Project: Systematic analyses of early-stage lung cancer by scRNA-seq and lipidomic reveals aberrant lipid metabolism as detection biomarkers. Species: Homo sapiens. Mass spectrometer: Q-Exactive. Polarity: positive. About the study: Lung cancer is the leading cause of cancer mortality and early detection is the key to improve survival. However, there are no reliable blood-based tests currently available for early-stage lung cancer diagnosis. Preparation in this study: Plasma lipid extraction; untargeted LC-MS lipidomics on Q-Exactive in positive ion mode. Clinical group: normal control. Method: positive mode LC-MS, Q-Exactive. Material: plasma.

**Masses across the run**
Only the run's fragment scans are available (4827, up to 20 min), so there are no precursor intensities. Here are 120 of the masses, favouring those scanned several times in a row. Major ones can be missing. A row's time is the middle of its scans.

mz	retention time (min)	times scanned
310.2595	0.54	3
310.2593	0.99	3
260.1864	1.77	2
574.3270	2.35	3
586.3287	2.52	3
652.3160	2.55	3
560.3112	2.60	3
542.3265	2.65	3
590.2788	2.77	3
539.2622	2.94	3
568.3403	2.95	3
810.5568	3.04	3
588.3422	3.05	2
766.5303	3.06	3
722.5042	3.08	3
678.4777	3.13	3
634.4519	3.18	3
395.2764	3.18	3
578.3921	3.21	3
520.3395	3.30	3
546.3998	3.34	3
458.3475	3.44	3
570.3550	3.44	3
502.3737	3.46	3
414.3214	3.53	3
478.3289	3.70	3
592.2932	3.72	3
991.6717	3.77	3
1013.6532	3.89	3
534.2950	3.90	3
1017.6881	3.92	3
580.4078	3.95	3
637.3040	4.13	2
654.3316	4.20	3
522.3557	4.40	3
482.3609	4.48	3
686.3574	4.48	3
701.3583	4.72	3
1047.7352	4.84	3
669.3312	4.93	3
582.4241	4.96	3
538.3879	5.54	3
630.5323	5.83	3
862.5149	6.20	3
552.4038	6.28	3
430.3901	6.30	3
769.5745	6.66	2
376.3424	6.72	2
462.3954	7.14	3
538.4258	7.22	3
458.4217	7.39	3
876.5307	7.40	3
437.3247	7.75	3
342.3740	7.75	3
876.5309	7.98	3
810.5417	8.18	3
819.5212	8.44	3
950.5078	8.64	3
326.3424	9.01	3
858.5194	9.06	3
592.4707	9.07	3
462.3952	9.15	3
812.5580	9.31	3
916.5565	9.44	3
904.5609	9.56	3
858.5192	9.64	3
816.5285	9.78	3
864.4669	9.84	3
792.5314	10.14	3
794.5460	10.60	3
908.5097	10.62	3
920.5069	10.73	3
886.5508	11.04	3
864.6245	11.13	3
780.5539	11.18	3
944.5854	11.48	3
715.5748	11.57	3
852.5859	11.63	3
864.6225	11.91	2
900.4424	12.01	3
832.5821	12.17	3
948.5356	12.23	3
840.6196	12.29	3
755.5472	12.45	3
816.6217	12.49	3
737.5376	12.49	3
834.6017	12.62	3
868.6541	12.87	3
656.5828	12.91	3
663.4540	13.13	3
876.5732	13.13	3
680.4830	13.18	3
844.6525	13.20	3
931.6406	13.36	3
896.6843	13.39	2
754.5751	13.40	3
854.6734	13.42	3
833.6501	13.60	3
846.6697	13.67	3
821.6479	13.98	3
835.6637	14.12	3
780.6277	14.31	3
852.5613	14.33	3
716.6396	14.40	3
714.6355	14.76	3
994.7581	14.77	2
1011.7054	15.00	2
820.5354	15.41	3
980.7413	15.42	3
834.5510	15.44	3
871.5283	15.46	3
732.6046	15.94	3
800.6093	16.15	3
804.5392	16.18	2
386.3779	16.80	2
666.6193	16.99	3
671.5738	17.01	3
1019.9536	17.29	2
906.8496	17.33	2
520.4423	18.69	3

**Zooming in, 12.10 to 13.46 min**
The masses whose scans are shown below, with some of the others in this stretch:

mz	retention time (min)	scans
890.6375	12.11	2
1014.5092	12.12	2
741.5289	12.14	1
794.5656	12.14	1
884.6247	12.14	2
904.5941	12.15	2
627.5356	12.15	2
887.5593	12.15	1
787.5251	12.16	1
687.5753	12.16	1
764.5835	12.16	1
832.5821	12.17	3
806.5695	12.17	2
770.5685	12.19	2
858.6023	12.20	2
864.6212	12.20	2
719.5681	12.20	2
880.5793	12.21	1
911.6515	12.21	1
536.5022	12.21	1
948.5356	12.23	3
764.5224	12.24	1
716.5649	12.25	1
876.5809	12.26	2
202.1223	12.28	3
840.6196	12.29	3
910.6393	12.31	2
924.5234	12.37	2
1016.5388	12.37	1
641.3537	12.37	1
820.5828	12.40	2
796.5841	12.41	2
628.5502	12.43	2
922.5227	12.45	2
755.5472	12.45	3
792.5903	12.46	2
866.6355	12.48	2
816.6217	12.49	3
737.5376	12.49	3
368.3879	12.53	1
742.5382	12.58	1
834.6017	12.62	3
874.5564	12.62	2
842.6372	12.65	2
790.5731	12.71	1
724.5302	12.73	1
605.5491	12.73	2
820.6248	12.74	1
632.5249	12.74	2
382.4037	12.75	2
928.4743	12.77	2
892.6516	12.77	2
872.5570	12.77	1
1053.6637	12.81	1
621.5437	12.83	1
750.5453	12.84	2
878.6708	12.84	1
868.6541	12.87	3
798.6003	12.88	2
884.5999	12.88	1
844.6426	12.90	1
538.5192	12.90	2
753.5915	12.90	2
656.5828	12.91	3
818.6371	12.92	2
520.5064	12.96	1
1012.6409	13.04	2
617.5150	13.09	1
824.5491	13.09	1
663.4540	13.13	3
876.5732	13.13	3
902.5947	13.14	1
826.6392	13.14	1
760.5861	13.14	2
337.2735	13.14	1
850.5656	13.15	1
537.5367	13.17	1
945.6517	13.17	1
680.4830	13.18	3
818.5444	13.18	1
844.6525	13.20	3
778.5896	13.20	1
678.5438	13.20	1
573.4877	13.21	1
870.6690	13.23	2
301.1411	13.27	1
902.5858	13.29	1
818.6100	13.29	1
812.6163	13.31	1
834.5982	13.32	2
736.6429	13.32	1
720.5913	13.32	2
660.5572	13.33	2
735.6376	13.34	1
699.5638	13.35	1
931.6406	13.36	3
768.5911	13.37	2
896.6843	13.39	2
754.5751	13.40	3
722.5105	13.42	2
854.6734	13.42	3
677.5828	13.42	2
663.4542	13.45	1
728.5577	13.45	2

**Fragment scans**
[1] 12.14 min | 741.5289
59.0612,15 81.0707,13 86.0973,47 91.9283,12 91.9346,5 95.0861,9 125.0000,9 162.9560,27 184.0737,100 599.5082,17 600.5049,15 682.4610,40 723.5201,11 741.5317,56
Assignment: Losses from the precursor: H2O to 723.5201, C3H9N to 682.4610. Fragments with one fitting formula: 95.0861 C7H11+, 86.0973 C5H12N+, 81.0707 C6H9+, 59.0612 C2H7N2+.

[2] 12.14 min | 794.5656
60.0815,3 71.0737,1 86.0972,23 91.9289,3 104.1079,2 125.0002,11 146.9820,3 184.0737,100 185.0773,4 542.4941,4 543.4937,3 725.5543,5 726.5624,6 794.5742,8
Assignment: Tentative composition C45H81NO8P+.
Assigned peaks: m/z 86.0972 C5H12N+; m/z 125.0002 C2H6O4P+; m/z 184.0737 C5H15NO4P+; m/z 542.4941 C36H64NO2+; m/z 725.5543 C42H78O7P+ (loss of C3H3NO); m/z 794.5742 C45H81NO8P+ (precursor)

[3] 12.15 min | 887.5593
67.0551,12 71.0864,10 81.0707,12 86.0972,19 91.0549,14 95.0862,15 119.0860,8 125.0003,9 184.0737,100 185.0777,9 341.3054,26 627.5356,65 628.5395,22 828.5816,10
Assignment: Fragments with one fitting formula: 119.0860 C9H11+, 95.0862 C7H11+, 91.0549 C7H7+, 86.0972 C5H12N+, 81.0707 C6H9+, 71.0864 C5H11+, 67.0551 C5H7+.

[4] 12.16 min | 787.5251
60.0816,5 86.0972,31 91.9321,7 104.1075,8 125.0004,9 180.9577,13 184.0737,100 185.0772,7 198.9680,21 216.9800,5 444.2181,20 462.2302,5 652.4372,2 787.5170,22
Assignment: Fragments with one fitting formula: 104.1075 C5H14NO+, 86.0972 C5H12N+, 60.0816 C3H10N+.

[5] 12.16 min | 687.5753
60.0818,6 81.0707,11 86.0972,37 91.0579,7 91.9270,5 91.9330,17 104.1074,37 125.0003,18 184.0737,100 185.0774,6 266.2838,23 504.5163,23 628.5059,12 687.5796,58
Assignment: Tentative composition C39H80N2O5P+.
Assigned peaks: m/z 60.0818 C3H10N+; m/z 81.0707 C6H9+; m/z 86.0972 C5H12N+; m/z 104.1074 C5H14NO+; m/z 125.0003 C2H6O4P+; m/z 184.0737 C5H15NO4P+; m/z 266.2838 C18H36N+; m/z 504.5163 C34H66NO+ (loss of C5H14NO4P); m/z 628.5059 C36H71NO5P+ (loss of C3H9N); m/z 687.5796 C39H80N2O5P+ (precursor)

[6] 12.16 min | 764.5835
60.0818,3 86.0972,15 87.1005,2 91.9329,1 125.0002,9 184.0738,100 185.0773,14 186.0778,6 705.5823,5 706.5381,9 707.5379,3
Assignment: A weak lead: PC 33:0;O, C41H82NO9P, [M+H]+. This scan alone may not settle the call.
Assigned peaks: m/z 86.0972 C5H12N+; m/z 125.0002 C2H6O4P+; m/z 184.0738 C5H15NO4P+; m/z 705.5823 C40H82O7P+ (loss of CHNO2); m/z 706.5381 C38H77NO8P+ (loss of C3H6O)

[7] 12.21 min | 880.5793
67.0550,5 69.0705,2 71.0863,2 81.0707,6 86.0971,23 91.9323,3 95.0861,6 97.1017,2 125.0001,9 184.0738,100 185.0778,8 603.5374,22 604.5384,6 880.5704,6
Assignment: Tentative composition C50H84NNaO8P+. Another ion of the same compound would help confirm this.
Assigned peaks: m/z 67.0550 C5H7+; m/z 81.0707 C6H9+; m/z 86.0971 C5H12N+; m/z 95.0861 C7H11+

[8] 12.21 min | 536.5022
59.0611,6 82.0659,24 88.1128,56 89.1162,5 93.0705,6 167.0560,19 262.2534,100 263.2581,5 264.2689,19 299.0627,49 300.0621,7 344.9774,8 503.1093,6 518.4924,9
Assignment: Probably Cer 34:2;O2, C34H65NO3, as [M+H]+.
Assigned peaks: m/z 82.0659 C5H8N+; m/z 88.1128 C5H14N+; m/z 93.0705 C7H9+; m/z 262.2534 C18H32N+; m/z 264.2689 C18H34N+; m/z 518.4924 C34H64NO2+ (loss of H2O)

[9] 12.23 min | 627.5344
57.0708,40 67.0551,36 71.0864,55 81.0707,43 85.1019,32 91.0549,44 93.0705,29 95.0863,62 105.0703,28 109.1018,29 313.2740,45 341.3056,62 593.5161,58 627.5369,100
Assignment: Tentative composition C41H71O4+. The call may need more than this one scan.
Assigned peaks: m/z 57.0708 C4H9+; m/z 67.0551 C5H7+; m/z 71.0864 C5H11+; m/z 81.0707 C6H9+; m/z 85.1019 C6H13+; m/z 91.0549 C7H7+; m/z 93.0705 C7H9+; m/z 95.0863 C7H11+; m/z 105.0703 C8H9+; m/z 109.1018 C8H13+; m/z 313.2740 C19H37O3+; m/z 341.3056 C21H41O3+; m/z 627.5369 C41H71O4+ (precursor)

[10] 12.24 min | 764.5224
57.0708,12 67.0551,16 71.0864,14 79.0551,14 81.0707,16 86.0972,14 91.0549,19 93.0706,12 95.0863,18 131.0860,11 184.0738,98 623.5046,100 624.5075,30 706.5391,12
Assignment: Ion formula C43H75NO8P+; adduct and structure open.
Assigned peaks: m/z 57.0708 C4H9+; m/z 67.0551 C5H7+; m/z 71.0864 C5H11+; m/z 79.0551 C6H7+; m/z 81.0707 C6H9+; m/z 86.0972 C5H12N+; m/z 91.0549 C7H7+; m/z 93.0706 C7H9+; m/z 95.0863 C7H11+; m/z 131.0860 C10H11+; m/z 184.0738 C5H15NO4P+

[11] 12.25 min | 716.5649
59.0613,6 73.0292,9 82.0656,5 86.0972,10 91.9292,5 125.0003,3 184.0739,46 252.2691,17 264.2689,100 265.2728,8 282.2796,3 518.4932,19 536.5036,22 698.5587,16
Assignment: Losses from the precursor: H2O to 698.5587, C6H12O6 to 536.5036. Fragments with one fitting formula: 86.0972 C5H12N+, 82.0656 C5H8N+, 73.0292 C3H5O2+, 59.0613 C2H7N2+.

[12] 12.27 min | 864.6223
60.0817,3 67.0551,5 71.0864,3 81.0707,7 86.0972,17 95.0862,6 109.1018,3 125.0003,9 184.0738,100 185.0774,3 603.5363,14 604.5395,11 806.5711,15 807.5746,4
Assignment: Fragments with one fitting formula: 95.0862 C7H11+, 86.0972 C5H12N+, 81.0707 C6H9+, 67.0551 C5H7+.

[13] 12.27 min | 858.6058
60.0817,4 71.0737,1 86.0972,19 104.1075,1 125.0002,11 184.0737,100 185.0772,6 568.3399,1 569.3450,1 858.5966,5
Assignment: PC 42:8, C50H84NO8P, [M+H]+; phosphatidylcholine by its class-specific fragments. Only the total of carbons and double bonds is known.
Assigned peaks: m/z 86.0972 C5H12N+; m/z 125.0002 C2H6O4P+; m/z 184.0737 C5H15NO4P+; m/z 858.5966 C50H85NO8P+ (precursor)

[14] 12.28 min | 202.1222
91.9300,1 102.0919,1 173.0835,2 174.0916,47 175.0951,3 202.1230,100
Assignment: [M+H]+ of C13H15NO; best candidate, uncertain: 6-ethoxy-2,4-dimethylquinoline, CCOc1ccc2nc(C)cc(C)c2c1.
Candidates for C13H15NO [M+H]+, with the chance of each: 6-ethoxy-2,4-dimethylquinoline, CCOc1ccc2nc(C)cc(C)c2c1, p=0.65; other, p=0.35
Assigned peaks: m/z 174.0916 C11H12NO+ (loss of C2H4); m/z 202.1230 C13H16NO+ (precursor)

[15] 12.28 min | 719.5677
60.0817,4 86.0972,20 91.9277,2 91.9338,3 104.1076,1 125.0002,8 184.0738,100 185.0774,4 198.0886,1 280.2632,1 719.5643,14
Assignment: Likely formula C39H79N2O7P ([M+H]+, ion C39H80N2O7P+).
Assigned peaks: m/z 60.0817 C3H10N+; m/z 86.0972 C5H12N+; m/z 125.0002 C2H6O4P+; m/z 184.0738 C5H15NO4P+

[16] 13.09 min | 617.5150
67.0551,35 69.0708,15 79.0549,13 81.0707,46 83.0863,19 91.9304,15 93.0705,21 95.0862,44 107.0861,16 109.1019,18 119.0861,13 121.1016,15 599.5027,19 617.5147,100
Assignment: Tentative composition C39H69O5+.
Assigned peaks: m/z 67.0551 C5H7+; m/z 69.0708 C5H9+; m/z 79.0549 C6H7+; m/z 81.0707 C6H9+; m/z 83.0863 C6H11+; m/z 93.0705 C7H9+; m/z 95.0862 C7H11+; m/z 107.0861 C8H11+; m/z 109.1019 C8H13+; m/z 119.0861 C9H11+; m/z 121.1016 C9H13+; m/z 599.5027 C39H67O4+ (loss of H2O); m/z 617.5147 C39H69O5+ (precursor)

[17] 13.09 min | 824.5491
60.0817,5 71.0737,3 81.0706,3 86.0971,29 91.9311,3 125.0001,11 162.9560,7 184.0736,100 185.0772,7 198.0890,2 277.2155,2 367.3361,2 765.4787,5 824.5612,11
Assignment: Tentative composition C43H80NNaO10P+. Another ion of the same compound would help confirm this.
Assigned peaks: m/z 60.0817 C3H10N+; m/z 86.0971 C5H12N+

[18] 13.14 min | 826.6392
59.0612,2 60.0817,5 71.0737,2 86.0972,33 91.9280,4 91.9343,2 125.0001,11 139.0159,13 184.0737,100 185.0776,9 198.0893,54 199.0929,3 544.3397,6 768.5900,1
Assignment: Likely formula C47H88NO8P ([M+H]+, ion C47H89NO8P+). Likely class: Glycerophospholipids.
Assigned peaks: m/z 60.0817 C3H10N+; m/z 86.0972 C5H12N+; m/z 125.0001 C2H6O4P+; m/z 139.0159 C3H8O4P+; m/z 184.0737 C5H15NO4P+; m/z 198.0893 C6H17NO4P+; m/z 544.3397 C28H51NO7P+

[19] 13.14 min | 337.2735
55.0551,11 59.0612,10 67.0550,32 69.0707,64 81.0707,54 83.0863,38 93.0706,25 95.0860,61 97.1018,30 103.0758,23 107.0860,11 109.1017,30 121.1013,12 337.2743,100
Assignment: A weak lead: MG 18:2, C21H38O4, [M+H-H2O]+.
Assigned peaks: m/z 55.0551 C4H7+; m/z 67.0550 C5H7+; m/z 69.0707 C5H9+; m/z 81.0707 C6H9+; m/z 83.0863 C6H11+; m/z 93.0706 C7H9+; m/z 95.0860 C7H11+; m/z 97.1018 C7H13+; m/z 103.0758 C5H11O2+; m/z 107.0860 C8H11+; m/z 109.1017 C8H13+; m/z 121.1013 C9H13+; m/z 337.2743 C21H37O3+ (precursor)

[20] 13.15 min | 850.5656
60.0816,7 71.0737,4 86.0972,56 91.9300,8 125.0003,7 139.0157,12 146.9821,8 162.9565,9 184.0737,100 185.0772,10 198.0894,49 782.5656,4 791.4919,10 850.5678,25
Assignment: Losses from the precursor: C3H9N to 791.4919. Fragments with one fitting formula: 86.0972 C5H12N+, 60.0816 C3H10N+.

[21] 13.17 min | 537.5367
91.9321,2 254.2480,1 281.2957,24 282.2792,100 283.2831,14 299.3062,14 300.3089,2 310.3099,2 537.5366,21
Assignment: Tentatively N-[2-(hexadecanoylamino)ethyl]hexadecanamide, CCCCCCCCCCCCCCCC(=O)NCCNC(=O)CCCCCCCCCCCCCCC or a related isomer (C34H68N2O2, [M+H]+).
Assigned peaks: m/z 281.2957 C18H37N2+; m/z 282.2792 C18H36NO+; m/z 299.3062 C18H39N2O+; m/z 537.5366 C34H69N2O2+ (precursor)

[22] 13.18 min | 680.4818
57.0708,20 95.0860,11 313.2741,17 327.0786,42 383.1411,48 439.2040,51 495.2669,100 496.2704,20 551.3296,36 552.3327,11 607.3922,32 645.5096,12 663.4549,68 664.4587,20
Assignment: Likely Tris(2,4-di-tert-butylphenyl)phosphate, CC(C)(C)c1ccc(OP(=O)(Oc2ccc(C(C)(C)C)cc2C(C)(C)C)Oc2ccc(C(C)(C)C)cc2C(C)(C)C)c(C(C)(C)C)c1 (C42H63O4P, [M+NH4]+).
Candidates for C42H63O4P [M+NH4]+, with the chance of each: Tris(2,4-di-tert-butylphenyl)phosphate, CC(C)(C)c1ccc(OP(=O)(Oc2ccc(C(C)(C)C)cc2C(C)(C)C)Oc2ccc(C(C)(C)C)cc2C(C)(C)C)c(C(C)(C)C)c1, p=0.83; other, p=0.17
Assigned peaks: m/z 57.0708 C4H9+ from *C(C)(C)C; m/z 95.0860 C7H11+; m/z 327.0786 C18H16O4P+; m/z 383.1411 C22H24O4P+; m/z 439.2040 C26H32O4P+; m/z 495.2669 C30H40O4P+ (loss of C12H27N); m/z 551.3296 C34H48O4P+ (loss of C8H19N); m/z 607.3922 C38H56O4P+ (loss of C4H11N); m/z 663.4549 C42H64O4P+ (loss of NH3)

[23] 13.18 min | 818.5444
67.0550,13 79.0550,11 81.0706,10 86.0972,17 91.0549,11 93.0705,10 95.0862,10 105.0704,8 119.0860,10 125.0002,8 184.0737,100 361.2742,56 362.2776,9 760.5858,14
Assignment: Fragments with one fitting formula: 119.0860 C9H11+, 105.0704 C8H9+, 95.0862 C7H11+, 93.0705 C7H9+, 91.0549 C7H7+, 86.0972 C5H12N+, 81.0706 C6H9+, 79.0550 C6H7+, 67.0550 C5H7+.

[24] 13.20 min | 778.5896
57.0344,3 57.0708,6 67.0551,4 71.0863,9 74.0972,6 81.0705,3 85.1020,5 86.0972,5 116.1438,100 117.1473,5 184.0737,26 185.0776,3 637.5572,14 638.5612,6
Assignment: Fragments with one fitting formula: 116.1438 C7H18N+, 74.0972 C4H12N+, 71.0863 C5H11+, 57.0708 C4H9+.

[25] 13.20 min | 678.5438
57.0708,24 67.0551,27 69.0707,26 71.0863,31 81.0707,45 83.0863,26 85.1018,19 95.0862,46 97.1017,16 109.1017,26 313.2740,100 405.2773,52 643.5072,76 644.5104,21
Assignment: Losses from the precursor: H2O + NH3 to 643.5072. Fragments with one fitting formula: 109.1017 C8H13+, 97.1017 C7H13+, 95.0862 C7H11+, 85.1018 C6H13+, 83.0863 C6H11+, 81.0707 C6H9+, 71.0863 C5H11+, 69.0707 C5H9+, 67.0551 C5H7+, 57.0708 C4H9+. Tentative formulas, best first: C44H72NO4+, score 0.34.

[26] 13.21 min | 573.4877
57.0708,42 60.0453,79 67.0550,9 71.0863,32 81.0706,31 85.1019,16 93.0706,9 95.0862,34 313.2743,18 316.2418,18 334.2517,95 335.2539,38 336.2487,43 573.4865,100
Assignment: Tentative composition C37H65O4+.
Assigned peaks: m/z 57.0708 C4H9+; m/z 67.0550 C5H7+; m/z 71.0863 C5H11+; m/z 81.0706 C6H9+; m/z 85.1019 C6H13+; m/z 93.0706 C7H9+; m/z 95.0862 C7H11+; m/z 313.2743 C19H37O3+; m/z 573.4865 C37H65O4+ (precursor)

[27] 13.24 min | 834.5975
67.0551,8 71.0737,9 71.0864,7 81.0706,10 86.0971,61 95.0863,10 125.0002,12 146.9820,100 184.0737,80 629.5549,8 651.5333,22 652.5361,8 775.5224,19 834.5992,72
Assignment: Likely formula C46H86NO8P ([M+Na]+, ion C46H86NNaO8P+).
Assigned peaks: m/z 67.0551 C5H7+; m/z 71.0864 C5H11+; m/z 81.0706 C6H9+; m/z 86.0971 C5H12N+; m/z 95.0863 C7H11+; m/z 146.9820 C2H5NaO4P+; m/z 775.5224 C43H77NaO8P+ (loss of C3H9N); m/z 834.5992 C46H86NNaO8P+ (precursor)

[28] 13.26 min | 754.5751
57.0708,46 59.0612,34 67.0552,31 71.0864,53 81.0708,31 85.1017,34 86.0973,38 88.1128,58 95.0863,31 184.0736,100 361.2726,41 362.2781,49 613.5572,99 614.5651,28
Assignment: Tentative composition C43H81NO7P+. Likely class: Glycerophospholipids.
Assigned peaks: m/z 57.0708 C4H9+; m/z 67.0552 C5H7+; m/z 71.0864 C5H11+; m/z 81.0708 C6H9+; m/z 85.1017 C6H13+; m/z 86.0973 C5H12N+; m/z 88.1128 C5H14N+; m/z 95.0863 C7H11+; m/z 184.0736 C5H15NO4P+; m/z 361.2726 C23H37O3+; m/z 613.5572 C41H73O3+ (loss of C2H8NO4P); m/z 614.5651 C37H77NO3P+ (loss of C6H4O4)

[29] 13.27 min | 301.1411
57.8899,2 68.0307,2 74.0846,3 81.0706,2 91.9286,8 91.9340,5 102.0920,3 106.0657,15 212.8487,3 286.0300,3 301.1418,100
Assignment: Fragments with one fitting formula: 106.0657 C7H8N+, 81.0706 C6H9+.

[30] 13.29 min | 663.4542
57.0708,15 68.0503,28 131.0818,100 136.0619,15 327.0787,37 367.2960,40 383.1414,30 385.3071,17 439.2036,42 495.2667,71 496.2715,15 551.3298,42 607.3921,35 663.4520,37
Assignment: Appears at about the same time as scan 22, and together they fit one molecule, C42H63O4P, as [M+NH4]+ there and [M+H]+ here. So this ion is probably C42H64O4P+.
Assigned peaks: m/z 57.0708 C4H9+; m/z 327.0787 C18H16O4P+; m/z 367.2960 C19H44O4P+; m/z 383.1414 C22H24O4P+; m/z 439.2036 C26H32O4P+; m/z 495.2667 C30H40O4P+ (loss of C12H24); m/z 551.3298 C34H48O4P+ (loss of C8H16); m/z 607.3921 C38H56O4P+ (loss of C4H8); m/z 663.4520 C42H64O4P+ (precursor)

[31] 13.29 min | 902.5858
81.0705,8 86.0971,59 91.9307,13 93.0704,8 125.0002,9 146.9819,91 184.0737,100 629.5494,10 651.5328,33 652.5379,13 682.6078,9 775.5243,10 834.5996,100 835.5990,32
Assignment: Tentative composition C49H86NNaO10P+. Another ion of the same compound would help confirm this.
Assigned peaks: m/z 81.0705 C6H9+; m/z 86.0971 C5H12N+; m/z 93.0704 C7H9+; m/z 146.9819 C2H5NaO4P+

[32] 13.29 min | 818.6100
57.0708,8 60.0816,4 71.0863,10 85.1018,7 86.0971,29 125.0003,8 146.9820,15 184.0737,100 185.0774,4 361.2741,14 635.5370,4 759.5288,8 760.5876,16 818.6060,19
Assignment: A weak lead: PC O-40:7, C48H84NO7P, [M+H]+. This scan alone may not settle the call.
Assigned peaks: m/z 57.0708 C4H9+; m/z 71.0863 C5H11+; m/z 85.1018 C6H13+; m/z 86.0971 C5H12N+; m/z 125.0003 C2H6O4P+; m/z 184.0737 C5H15NO4P+; m/z 361.2741 C23H37O3+; m/z 818.6060 C48H85NO7P+ (precursor)

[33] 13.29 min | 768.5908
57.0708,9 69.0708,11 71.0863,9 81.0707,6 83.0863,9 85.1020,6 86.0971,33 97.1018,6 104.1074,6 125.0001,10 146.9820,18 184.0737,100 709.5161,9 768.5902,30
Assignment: Tentative composition C44H83NO7P+.
Assigned peaks: m/z 57.0708 C4H9+; m/z 69.0708 C5H9+; m/z 71.0863 C5H11+; m/z 81.0707 C6H9+; m/z 83.0863 C6H11+; m/z 85.1020 C6H13+; m/z 86.0971 C5H12N+; m/z 97.1018 C7H13+; m/z 104.1074 C5H14NO+; m/z 125.0001 C2H6O4P+; m/z 184.0737 C5H15NO4P+; m/z 709.5161 C41H74O7P+ (loss of C3H9N); m/z 768.5902 C44H83NO7P+ (precursor)

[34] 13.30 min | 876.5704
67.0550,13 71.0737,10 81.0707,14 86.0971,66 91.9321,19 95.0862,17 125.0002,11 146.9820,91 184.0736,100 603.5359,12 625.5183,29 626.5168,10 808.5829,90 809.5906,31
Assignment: Fragments with one fitting formula: 95.0862 C7H11+, 86.0971 C5H12N+, 81.0707 C6H9+, 67.0550 C5H7+.

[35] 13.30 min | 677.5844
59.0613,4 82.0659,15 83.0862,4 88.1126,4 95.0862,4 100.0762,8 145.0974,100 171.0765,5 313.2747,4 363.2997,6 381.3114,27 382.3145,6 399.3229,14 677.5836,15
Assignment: Fragments with one fitting formula: 145.0974 C6H13N2O2+, 82.0659 C5H8N+. Tentative formulas, best first: C41H77N2O5+, score 0.14.

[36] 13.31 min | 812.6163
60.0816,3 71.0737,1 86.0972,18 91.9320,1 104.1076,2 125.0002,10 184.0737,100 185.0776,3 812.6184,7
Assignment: Appears at about the same time as scan 27, and the two masses fit one molecule, C46H86NO8P, as [M+Na]+ there and [M+H]+ here. Level 3: PC 38:3 | C46H86NO8P | [M+H]+.
Assigned peaks: m/z 86.0972 C5H12N+; m/z 125.0002 C2H6O4P+; m/z 184.0737 C5H15NO4P+; m/z 812.6184 C46H87NO8P+ (precursor)

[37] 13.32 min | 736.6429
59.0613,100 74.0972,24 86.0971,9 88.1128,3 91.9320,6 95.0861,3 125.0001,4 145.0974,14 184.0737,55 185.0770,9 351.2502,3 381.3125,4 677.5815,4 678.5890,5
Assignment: Fragments with one fitting formula: 145.0974 C6H13N2O2+, 86.0971 C5H12N+, 74.0972 C4H12N+, 59.0613 C2H7N2+.

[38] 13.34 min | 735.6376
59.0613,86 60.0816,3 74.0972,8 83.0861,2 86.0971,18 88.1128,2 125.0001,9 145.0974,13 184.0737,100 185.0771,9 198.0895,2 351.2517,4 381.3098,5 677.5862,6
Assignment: Fragments with one fitting formula: 145.0974 C6H13N2O2+, 86.0971 C5H12N+, 74.0972 C4H12N+, 59.0613 C2H7N2+. Tentative formulas, best first: C41H88N2O6P+, score 0.10.

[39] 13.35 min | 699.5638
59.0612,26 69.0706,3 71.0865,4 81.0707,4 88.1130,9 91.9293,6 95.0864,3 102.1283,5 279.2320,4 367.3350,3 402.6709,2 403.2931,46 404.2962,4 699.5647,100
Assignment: Tentatively CCCCCCCC=CC(CCCCCCC(=O)NC(CCCN)C(=O)O)OC(=O)CCCCCCCC=CCCCCCCCCC or a related isomer (C41H76N2O5, [M+Na]+).
Candidates for C41H76N2O5 [M+Na]+, with the chance of each: CCCCCCCC=CC(CCCCCCC(=O)NC(CCCN)C(=O)O)OC(=O)CCCCCCCC=CCCCCCCCCC, p=0.33; other, p=0.67
Assigned peaks: m/z 59.0612 C2H7N2+; m/z 69.0706 C5H9+; m/z 71.0865 C5H11+; m/z 81.0707 C6H9+; m/z 88.1130 C5H14N+; m/z 95.0864 C7H11+; m/z 102.1283 C6H16N+; m/z 403.2931 C22H40N2NaO3+; m/z 699.5647 C41H76N2NaO5+ (precursor)

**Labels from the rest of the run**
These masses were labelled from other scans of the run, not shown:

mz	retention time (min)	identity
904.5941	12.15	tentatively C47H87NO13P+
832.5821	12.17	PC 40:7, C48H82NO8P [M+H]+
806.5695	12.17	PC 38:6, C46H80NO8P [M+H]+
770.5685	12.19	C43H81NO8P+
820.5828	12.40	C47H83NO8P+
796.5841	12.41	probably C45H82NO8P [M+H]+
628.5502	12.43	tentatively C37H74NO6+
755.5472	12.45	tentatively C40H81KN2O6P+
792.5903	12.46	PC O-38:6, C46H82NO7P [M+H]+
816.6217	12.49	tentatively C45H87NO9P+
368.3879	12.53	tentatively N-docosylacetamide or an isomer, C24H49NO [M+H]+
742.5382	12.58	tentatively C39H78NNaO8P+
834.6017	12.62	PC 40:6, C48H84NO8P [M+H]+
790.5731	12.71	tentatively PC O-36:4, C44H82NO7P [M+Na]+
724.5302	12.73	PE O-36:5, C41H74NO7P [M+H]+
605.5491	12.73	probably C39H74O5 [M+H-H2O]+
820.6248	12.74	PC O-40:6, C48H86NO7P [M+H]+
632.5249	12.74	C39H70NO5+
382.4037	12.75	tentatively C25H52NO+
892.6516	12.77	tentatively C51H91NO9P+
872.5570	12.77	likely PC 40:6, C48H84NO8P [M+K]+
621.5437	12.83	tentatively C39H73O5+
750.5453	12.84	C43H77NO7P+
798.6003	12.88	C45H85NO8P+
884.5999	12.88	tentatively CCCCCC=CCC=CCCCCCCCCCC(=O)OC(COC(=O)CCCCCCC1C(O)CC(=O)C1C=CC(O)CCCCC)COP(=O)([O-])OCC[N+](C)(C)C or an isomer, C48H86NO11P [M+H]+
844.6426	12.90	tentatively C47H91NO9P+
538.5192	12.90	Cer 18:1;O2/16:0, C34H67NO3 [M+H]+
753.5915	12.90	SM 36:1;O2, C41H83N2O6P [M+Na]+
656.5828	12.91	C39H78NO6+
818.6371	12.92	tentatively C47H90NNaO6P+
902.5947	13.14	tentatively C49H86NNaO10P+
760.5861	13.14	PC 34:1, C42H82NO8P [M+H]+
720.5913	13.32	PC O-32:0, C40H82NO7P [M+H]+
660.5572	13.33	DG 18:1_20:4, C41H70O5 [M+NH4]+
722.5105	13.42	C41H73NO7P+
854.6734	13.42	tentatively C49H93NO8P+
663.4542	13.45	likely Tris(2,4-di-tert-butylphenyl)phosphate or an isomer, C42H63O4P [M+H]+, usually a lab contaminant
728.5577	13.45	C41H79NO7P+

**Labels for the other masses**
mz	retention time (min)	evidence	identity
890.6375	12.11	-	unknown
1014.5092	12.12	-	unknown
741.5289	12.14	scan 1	unknown
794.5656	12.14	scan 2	tentatively C45H81NO8P+
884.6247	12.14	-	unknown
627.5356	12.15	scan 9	tentatively C41H71O4+
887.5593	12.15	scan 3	unknown
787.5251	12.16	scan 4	unknown
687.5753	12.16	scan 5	tentatively C39H80N2O5P+
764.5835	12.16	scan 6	tentatively PC 33:0;O, C41H82NO9P [M+H]+
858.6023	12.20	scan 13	PC 42:8, C50H84NO8P [M+H]+
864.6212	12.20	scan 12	unknown
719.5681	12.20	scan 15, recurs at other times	probably C39H79N2O7P [M+H]+ (perhaps background, or a peak's tail)
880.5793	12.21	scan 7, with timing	probably [M+Na]+ of the molecule that gives 858.6023 (PC 42:8)
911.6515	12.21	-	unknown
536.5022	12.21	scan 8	likely Cer 34:2;O2, C34H65NO3 [M+H]+
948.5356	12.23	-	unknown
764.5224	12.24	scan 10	C43H75NO8P+
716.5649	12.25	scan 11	unknown
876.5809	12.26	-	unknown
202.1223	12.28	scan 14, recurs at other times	tentatively 6-ethoxy-2,4-dimethylquinoline, C13H15NO [M+H]+ (perhaps background, or a peak's tail)
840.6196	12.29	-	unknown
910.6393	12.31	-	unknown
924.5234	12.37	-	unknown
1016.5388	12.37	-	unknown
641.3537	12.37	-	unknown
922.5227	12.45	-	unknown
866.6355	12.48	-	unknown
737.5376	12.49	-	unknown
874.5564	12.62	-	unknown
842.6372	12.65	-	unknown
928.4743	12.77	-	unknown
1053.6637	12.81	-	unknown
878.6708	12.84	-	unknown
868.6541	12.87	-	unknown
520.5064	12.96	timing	probably [M+H-H2O]+ of the molecule that gives 538.5192 (Cer 18:1;O2/16:0)
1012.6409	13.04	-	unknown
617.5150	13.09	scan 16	tentatively C39H69O5+
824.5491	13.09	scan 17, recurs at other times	tentatively C43H80NNaO10P+ (perhaps background, or a peak's tail)
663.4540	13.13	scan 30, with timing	probably [M+H]+ of the molecule that gives 680.4830 (likely Tris(2,4-di-tert-butylphenyl)phosphate), usually a lab contaminant
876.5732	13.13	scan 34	unknown
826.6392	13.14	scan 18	probably C47H88NO8P [M+H]+
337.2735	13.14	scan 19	tentatively MG 18:2, C21H38O4 [M+H-H2O]+
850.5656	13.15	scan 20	unknown
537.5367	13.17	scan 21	tentatively N-[2-(hexadecanoylamino)ethyl]hexadecanamide or an isomer, C34H68N2O2 [M+H]+, usually a lab contaminant
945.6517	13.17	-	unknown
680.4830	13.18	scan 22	likely Tris(2,4-di-tert-butylphenyl)phosphate, C42H63O4P [M+NH4]+, usually a lab contaminant
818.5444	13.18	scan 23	unknown
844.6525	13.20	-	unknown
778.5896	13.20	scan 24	unknown
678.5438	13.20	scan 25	unknown
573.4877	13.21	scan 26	tentatively C37H65O4+
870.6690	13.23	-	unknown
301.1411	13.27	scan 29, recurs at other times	unknown (perhaps background, or a peak's tail)
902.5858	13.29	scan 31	tentatively C49H86NNaO10P+
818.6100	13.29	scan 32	tentatively PC O-40:7, C48H84NO7P [M+H]+
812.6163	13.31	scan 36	PC 38:3, C46H86NO8P [M+H]+
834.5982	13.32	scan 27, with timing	probably [M+Na]+ of the molecule that gives 812.6163 (PC 38:3)
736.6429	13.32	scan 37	unknown
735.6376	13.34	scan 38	unknown
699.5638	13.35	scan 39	tentatively CCCCCCCC=CC(CCCCCCC(=O)NC(CCCN)C(=O)O)OC(=O)CCCCCCCC=CCCCCCCCCC or an isomer, C41H76N2O5 [M+Na]+
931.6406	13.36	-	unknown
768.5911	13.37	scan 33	tentatively C44H83NO7P+
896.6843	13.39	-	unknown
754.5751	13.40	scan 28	tentatively C43H81NO7P+
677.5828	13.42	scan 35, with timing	probably [M+H]+ of the molecule that gives 699.5638 (C41H76N2O5)

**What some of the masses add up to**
- At 12.20 min, 2 masses probably come from one molecule, PC 42:8 (C50H84NO8P): 858.6023 [M+H]+ and 880.5793 [M+Na]+.
- At 12.90 min, 2 masses probably come from one molecule, Cer 18:1;O2/16:0 (C34H67NO3): 538.5192 [M+H]+ and 520.5064 [M+H-H2O]+.
- At 13.18 min, 2 masses probably come from one molecule, likely Tris(2,4-di-tert-butylphenyl)phosphate (C42H63O4P), usually a lab contaminant: 680.4830 [M+NH4]+ and 663.4540 [M+H]+.
- At 13.31 min, 2 masses probably come from one molecule, PC 38:3 (C46H86NO8P): 812.6163 [M+H]+ and 834.5982 [M+Na]+.
- At 13.35 min, 2 masses probably come from one molecule, tentatively CCCCCCCC=CC(CCCCCCC(=O)NC(CCCN)C(=O)O)OC(=O)CCCCCCCC=CCCCCCCCCC or an isomer (C41H76N2O5): 699.5638 [M+Na]+ and 677.5828 [M+H]+.